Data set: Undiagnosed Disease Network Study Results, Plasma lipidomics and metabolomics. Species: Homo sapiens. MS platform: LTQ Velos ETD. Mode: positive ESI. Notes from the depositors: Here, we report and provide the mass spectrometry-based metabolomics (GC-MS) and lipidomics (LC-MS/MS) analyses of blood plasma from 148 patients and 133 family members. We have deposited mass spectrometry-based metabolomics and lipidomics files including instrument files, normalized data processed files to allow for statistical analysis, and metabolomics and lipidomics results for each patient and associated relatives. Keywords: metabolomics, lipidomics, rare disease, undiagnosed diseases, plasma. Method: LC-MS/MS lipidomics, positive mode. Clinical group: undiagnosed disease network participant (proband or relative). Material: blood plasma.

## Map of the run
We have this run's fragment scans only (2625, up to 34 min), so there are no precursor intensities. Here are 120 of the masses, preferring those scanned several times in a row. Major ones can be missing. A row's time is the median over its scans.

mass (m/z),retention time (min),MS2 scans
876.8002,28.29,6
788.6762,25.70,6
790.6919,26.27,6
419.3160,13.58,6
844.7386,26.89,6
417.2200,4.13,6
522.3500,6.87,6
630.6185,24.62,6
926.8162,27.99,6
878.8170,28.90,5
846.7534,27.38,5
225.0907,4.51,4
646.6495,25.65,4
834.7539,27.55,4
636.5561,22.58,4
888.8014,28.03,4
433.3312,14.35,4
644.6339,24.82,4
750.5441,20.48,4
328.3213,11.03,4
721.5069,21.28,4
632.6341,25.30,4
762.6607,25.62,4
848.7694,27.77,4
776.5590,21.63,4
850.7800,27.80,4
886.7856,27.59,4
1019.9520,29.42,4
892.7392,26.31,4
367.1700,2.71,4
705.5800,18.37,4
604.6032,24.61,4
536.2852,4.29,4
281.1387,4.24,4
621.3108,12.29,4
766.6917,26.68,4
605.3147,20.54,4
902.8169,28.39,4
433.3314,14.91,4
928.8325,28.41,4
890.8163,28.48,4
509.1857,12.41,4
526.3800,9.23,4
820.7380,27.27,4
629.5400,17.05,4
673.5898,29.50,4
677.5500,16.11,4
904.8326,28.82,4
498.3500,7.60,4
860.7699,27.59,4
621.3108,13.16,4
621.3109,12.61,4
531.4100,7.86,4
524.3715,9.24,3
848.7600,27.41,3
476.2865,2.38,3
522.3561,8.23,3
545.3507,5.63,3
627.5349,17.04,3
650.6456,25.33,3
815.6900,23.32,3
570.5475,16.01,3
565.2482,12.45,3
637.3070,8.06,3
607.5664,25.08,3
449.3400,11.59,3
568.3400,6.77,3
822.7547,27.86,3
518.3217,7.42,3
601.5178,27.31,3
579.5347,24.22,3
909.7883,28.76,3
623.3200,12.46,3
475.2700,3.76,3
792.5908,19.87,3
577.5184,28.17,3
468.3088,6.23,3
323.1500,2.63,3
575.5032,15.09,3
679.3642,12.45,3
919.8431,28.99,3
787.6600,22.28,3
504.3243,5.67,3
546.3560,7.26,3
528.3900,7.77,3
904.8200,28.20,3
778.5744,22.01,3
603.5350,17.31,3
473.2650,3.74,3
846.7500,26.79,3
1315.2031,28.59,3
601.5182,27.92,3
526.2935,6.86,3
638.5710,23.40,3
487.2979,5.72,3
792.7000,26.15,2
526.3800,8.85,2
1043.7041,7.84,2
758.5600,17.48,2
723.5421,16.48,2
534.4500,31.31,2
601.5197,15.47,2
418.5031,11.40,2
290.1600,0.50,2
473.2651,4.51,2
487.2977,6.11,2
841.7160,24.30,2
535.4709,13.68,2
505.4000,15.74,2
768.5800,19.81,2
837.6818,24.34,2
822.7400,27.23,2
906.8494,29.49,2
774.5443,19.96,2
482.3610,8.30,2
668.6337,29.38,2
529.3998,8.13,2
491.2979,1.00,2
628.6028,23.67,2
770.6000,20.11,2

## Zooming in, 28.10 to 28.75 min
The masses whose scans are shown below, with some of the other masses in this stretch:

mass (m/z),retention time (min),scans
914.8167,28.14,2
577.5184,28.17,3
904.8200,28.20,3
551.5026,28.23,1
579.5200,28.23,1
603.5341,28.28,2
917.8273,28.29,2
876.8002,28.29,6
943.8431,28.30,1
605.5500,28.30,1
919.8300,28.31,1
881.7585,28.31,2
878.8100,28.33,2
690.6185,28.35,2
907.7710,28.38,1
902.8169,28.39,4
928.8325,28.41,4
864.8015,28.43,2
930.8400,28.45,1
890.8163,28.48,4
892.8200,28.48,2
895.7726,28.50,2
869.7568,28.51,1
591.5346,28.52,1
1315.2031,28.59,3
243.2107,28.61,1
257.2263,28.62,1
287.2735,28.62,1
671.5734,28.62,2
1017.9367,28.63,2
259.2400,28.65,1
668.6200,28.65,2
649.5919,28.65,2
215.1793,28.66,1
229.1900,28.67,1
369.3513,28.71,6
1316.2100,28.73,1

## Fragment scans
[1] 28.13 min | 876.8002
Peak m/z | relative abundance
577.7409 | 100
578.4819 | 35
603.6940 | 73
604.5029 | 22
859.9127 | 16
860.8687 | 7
Composition C55H106NO6+; not identified further. A better scan would help confirm this.

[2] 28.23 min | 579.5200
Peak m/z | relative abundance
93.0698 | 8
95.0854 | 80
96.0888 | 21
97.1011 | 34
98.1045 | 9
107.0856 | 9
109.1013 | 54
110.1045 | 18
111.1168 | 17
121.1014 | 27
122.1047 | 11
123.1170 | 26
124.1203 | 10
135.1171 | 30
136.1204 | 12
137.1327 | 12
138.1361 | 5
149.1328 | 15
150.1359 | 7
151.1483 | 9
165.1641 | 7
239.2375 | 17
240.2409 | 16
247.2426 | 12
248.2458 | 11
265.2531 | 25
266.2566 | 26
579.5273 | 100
Low-mass fragments fit 165.1641 C12H21+, 151.1483 C11H19+, 149.1328 C11H17+, 137.1327 C10H17+, 135.1171 C10H15+, 123.1170 C9H15+, 121.1014 C9H13+, 111.1168 C8H15+, 109.1013 C8H13+, 107.0856 C8H11+, 97.1011 C7H13+, 95.0854 C7H11+, 93.0698 C7H9+. No confident formula. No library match.

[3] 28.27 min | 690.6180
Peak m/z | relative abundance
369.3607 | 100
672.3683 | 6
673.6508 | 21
Ion formula probably C47H80NO2+.

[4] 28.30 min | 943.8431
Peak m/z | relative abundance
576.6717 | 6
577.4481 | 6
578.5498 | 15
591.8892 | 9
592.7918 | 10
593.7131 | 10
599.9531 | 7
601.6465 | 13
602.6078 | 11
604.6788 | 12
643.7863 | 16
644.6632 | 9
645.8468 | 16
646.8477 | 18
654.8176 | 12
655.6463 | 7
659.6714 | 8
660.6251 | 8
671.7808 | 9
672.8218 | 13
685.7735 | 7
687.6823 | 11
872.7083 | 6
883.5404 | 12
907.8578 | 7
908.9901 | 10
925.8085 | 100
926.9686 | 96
Ion formula probably C59H111N2O6+. This ion alone may not settle the call.

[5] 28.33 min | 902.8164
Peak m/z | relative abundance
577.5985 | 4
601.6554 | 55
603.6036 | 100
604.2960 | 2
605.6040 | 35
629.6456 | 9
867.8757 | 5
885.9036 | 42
Composition C57H108NO6+; not identified further. A better scan would help confirm this.

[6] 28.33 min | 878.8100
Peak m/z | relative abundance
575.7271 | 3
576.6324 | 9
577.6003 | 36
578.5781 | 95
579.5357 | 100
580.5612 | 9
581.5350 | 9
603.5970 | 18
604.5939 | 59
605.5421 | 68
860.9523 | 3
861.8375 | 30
Ion formula probably C55H106NO6+. What was isolated is the M+2 isotope of that ion.

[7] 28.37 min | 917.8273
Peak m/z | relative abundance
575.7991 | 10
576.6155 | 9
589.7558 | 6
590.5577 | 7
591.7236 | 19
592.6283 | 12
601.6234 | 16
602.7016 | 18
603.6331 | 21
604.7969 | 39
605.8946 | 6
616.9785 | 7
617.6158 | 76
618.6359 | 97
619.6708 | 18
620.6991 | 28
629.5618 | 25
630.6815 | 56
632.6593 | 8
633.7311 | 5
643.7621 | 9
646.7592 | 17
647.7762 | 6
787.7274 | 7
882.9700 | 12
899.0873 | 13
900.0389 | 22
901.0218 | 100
Ion formula probably C57H109N2O6+. This ion alone may not settle the call.

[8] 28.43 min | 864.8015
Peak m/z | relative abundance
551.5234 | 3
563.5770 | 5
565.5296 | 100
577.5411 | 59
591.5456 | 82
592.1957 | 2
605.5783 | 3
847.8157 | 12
Composition C54H106NO6+; not identified further. A better scan would help confirm this.

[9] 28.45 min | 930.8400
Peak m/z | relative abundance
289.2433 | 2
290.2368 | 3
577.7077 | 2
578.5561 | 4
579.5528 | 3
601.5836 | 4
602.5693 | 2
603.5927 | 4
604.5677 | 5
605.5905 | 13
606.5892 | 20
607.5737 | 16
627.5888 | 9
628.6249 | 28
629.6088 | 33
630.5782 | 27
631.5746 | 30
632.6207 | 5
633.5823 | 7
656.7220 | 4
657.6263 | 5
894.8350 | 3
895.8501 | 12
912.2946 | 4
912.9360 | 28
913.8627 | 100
Composition C59H110NO6+; not identified further. What was isolated is the M+2 isotope of that ion.

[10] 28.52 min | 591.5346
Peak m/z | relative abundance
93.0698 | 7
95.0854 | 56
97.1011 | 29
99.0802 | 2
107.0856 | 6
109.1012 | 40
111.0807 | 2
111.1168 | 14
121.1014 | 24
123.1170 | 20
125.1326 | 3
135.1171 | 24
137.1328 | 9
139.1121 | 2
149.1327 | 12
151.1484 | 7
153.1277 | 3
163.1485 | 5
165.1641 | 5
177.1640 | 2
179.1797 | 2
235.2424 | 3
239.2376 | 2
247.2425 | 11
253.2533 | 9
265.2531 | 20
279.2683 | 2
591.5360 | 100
Composition C38H71O4+; not identified further. Class: Glycerolipids.
Assigned peaks:
  m/z 93.0698 C7H9+
  m/z 95.0854 C7H11+
  m/z 97.1011 C7H13+
  m/z 107.0856 C8H11+
  m/z 109.1012 C8H13+
  m/z 111.1168 C8H15+
  m/z 121.1014 C9H13+
  m/z 123.1170 C9H15+
  m/z 125.1326 C9H17+
  m/z 135.1171 C10H15+
  m/z 137.1328 C10H17+
  m/z 139.1121 C9H15O+
  m/z 149.1327 C11H17+
  m/z 151.1484 C11H19+
  m/z 153.1277 C10H17O+
  m/z 163.1485 C12H19+
  m/z 165.1641 C12H21+
  m/z 235.2424 C17H31+
  m/z 247.2425 C18H31+
  m/z 253.2533 C17H33O+
  m/z 265.2531 C18H33O+
  m/z 279.2683 C19H35O+
  m/z 591.5360 precursor

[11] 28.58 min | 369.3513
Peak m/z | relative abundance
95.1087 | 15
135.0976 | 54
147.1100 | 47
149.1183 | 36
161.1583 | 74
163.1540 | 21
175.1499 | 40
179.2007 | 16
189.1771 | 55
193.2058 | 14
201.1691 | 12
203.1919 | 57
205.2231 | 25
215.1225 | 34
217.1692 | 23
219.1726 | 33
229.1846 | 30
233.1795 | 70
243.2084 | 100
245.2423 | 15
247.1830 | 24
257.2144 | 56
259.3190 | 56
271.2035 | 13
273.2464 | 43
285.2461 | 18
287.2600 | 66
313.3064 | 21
Composition C27H45+; not identified further. A better scan would help confirm this. Some main peaks are unassigned, so the spectrum may be mixed.

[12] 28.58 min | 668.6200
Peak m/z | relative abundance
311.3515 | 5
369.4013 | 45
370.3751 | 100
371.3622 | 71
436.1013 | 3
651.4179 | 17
Ion formula probably C41H82NO5+. A better scan would help confirm this. Some main peaks are unassigned, so the spectrum may be mixed.

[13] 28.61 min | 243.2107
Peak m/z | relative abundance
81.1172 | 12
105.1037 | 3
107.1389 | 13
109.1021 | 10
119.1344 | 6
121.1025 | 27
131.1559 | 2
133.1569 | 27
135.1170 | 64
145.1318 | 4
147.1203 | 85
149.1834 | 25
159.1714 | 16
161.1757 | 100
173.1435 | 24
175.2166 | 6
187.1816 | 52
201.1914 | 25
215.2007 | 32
Composition C18H27+; not identified further. A better scan would help confirm this. Some main peaks are unassigned, so the spectrum may be mixed.

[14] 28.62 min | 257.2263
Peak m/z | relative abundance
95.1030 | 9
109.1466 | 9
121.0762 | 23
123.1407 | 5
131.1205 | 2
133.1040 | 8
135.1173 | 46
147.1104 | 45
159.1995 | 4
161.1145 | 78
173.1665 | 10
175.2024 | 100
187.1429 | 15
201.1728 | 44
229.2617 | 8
Composition C19H29+; not identified further. A better scan would help confirm this. Some main peaks are unassigned, so the spectrum may be mixed.

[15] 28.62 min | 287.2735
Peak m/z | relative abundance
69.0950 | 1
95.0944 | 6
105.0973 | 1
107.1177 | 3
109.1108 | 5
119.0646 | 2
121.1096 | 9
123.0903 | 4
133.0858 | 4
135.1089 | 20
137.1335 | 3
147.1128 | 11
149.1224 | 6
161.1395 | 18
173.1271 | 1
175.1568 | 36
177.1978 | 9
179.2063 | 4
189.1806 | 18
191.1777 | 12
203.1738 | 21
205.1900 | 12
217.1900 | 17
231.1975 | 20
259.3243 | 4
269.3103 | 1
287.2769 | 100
No confident formula. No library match.

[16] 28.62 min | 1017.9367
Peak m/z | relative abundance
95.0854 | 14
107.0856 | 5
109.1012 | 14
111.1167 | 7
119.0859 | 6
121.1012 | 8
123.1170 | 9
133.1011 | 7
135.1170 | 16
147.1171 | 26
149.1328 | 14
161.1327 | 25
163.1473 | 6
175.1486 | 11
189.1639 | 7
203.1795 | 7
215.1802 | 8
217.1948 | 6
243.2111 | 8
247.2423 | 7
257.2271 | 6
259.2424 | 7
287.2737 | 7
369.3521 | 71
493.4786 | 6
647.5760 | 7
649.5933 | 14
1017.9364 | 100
Low-mass fragments fit 161.1327 C12H17+, 149.1328 C11H17+, 147.1171 C11H15+, 135.1170 C10H15+, 133.1011 C10H13+, 123.1170 C9H15+, 121.1012 C9H13+, 119.0859 C9H11+, 111.1167 C8H15+, 109.1012 C8H13+, 107.0856 C8H11+, 95.0854 C7H11+. No confident formula. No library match.

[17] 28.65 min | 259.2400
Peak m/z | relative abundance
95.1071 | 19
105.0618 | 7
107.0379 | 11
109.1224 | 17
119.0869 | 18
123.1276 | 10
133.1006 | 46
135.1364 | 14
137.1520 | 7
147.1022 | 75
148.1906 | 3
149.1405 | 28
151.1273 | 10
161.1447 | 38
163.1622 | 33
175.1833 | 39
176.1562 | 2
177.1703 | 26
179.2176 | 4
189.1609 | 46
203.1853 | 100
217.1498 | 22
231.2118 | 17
Low-mass fragments fit 133.1006 C10H13+. No confident formula. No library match.

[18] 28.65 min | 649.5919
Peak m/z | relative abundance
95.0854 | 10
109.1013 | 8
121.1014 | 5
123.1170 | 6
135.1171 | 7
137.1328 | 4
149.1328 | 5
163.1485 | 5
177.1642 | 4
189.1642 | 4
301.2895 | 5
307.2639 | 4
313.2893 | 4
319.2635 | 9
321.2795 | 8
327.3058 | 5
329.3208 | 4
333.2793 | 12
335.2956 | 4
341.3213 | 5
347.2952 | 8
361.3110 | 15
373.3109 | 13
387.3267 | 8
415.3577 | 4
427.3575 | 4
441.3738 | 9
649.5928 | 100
Ion formula probably C45H77O2+.
Assigned peaks:
  m/z 95.0854 C7H11+
  m/z 109.1013 C8H13+
  m/z 121.1014 C9H13+
  m/z 123.1170 C9H15+
  m/z 135.1171 C10H15+
  m/z 137.1328 C10H17+
  m/z 149.1328 C11H17+
  m/z 163.1485 C12H19+
  m/z 177.1642 C13H21+
  m/z 189.1642 C14H21+
  m/z 301.2895 C22H37+
  m/z 307.2639 C20H35O2+
  m/z 313.2893 C23H37+
  m/z 319.2635 C21H35O2+
  m/z 321.2795 C21H37O2+
  m/z 327.3058 C24H39+
  m/z 329.3208 C24H41+
  m/z 333.2793 C22H37O2+
  m/z 335.2956 C22H39O2+
  m/z 341.3213 C25H41+
  m/z 347.2952 C23H39O2+
  m/z 361.3110 C24H41O2+
  m/z 373.3109 C25H41O2+
  m/z 387.3267 C26H43O2+
  m/z 415.3577 C28H47O2+
  m/z 427.3575 C29H47O2+
  m/z 441.3738 C30H49O2+
  m/z 649.5928 precursor

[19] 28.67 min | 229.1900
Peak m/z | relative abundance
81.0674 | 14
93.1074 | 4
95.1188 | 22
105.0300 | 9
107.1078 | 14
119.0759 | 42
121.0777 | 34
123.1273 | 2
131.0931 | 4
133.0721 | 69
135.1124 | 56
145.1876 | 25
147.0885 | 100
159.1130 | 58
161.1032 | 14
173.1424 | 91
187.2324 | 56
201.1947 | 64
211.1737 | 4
Precursor loses CO to 201.1947. Low-mass fragments fit 159.1130 C7H15N2O2+, 135.1124 C5H15N2O2+. No confident formula. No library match.

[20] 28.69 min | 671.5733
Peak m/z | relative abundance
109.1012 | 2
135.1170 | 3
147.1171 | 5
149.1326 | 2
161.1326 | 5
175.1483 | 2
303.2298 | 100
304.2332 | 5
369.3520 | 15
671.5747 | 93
Tentative: CE 18:2 (C45H76O2, [M+Na]+). Double-bond position and branching are not determined. Belongs to cholesteryl ester.
Assigned peaks:
  m/z 161.1326 C12H17+
  m/z 303.2298 C18H32NaO2+
  m/z 369.3520 C27H45+
  m/z 671.5747 precursor

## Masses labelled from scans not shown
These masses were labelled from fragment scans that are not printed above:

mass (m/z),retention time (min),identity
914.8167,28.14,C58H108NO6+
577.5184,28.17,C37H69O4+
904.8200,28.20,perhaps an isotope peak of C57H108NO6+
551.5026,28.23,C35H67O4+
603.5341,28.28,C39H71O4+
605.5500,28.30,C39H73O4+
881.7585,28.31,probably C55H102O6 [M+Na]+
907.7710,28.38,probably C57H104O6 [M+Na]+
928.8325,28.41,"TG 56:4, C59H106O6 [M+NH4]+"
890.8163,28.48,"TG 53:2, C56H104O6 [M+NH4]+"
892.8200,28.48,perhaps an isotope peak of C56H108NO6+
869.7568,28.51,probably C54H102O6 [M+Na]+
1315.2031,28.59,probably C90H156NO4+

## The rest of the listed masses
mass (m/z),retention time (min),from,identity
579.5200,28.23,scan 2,unknown
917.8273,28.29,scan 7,tentatively C57H109N2O6+
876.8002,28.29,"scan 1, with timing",probably [M+NH4]+ of the molecule that gives 881.7585 (C55H102O6)
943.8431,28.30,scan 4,tentatively C59H111N2O6+
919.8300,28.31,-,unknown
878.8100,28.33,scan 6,perhaps an isotope peak of C55H106NO6+
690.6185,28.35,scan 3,tentatively C47H80NO2+
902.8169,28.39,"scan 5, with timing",probably [M+NH4]+ of the molecule that gives 907.7710 (C57H104O6)
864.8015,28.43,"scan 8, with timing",probably [M+NH4]+ of the molecule that gives 869.7568 (C54H102O6)
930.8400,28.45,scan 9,perhaps an isotope peak of C59H110NO6+
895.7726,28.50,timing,probably [M+Na]+ of the molecule that gives 890.8163 (TG 53:2)
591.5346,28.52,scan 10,C38H71O4+
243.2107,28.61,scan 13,probably C18H27+ (the spectrum may be mixed)
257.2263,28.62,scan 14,probably C19H29+ (the spectrum may be mixed)
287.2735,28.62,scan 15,unknown
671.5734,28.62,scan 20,"tentatively CE 18:2 or an isomer, C45H76O2 [M+Na]+"
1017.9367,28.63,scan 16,unknown
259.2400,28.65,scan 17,unknown
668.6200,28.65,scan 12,tentatively C41H82NO5+ (the spectrum may be mixed)
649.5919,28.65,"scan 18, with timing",probably [M+H]+ of the molecule that gives 671.5734 (tentatively CE 18:2 or an isomer)
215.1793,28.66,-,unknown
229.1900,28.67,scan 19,unknown
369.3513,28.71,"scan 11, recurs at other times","probably C27H45+ (the spectrum may be mixed) (perhaps background, or a peak's tail)"
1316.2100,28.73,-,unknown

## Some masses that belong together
- At 28.31 min, 2 masses probably come from one molecule, C55H102O6: 881.7585 [M+Na]+ and 876.8002 [M+NH4]+.
- At 28.38 min, 2 masses probably come from one molecule, C57H104O6: 907.7710 [M+Na]+ and 902.8169 [M+NH4]+.
- At 28.48 min, 2 masses probably come from one molecule, TG 53:2 (C56H104O6): 890.8163 [M+NH4]+ and 895.7726 [M+Na]+.
- At 28.51 min, 2 masses probably come from one molecule, C54H102O6: 869.7568 [M+Na]+ and 864.8015 [M+NH4]+.
- At 28.62 min, 2 masses probably come from one molecule, tentatively CE 18:2 or an isomer (C45H76O2): 671.5734 [M+Na]+ and 649.5919 [M+H]+.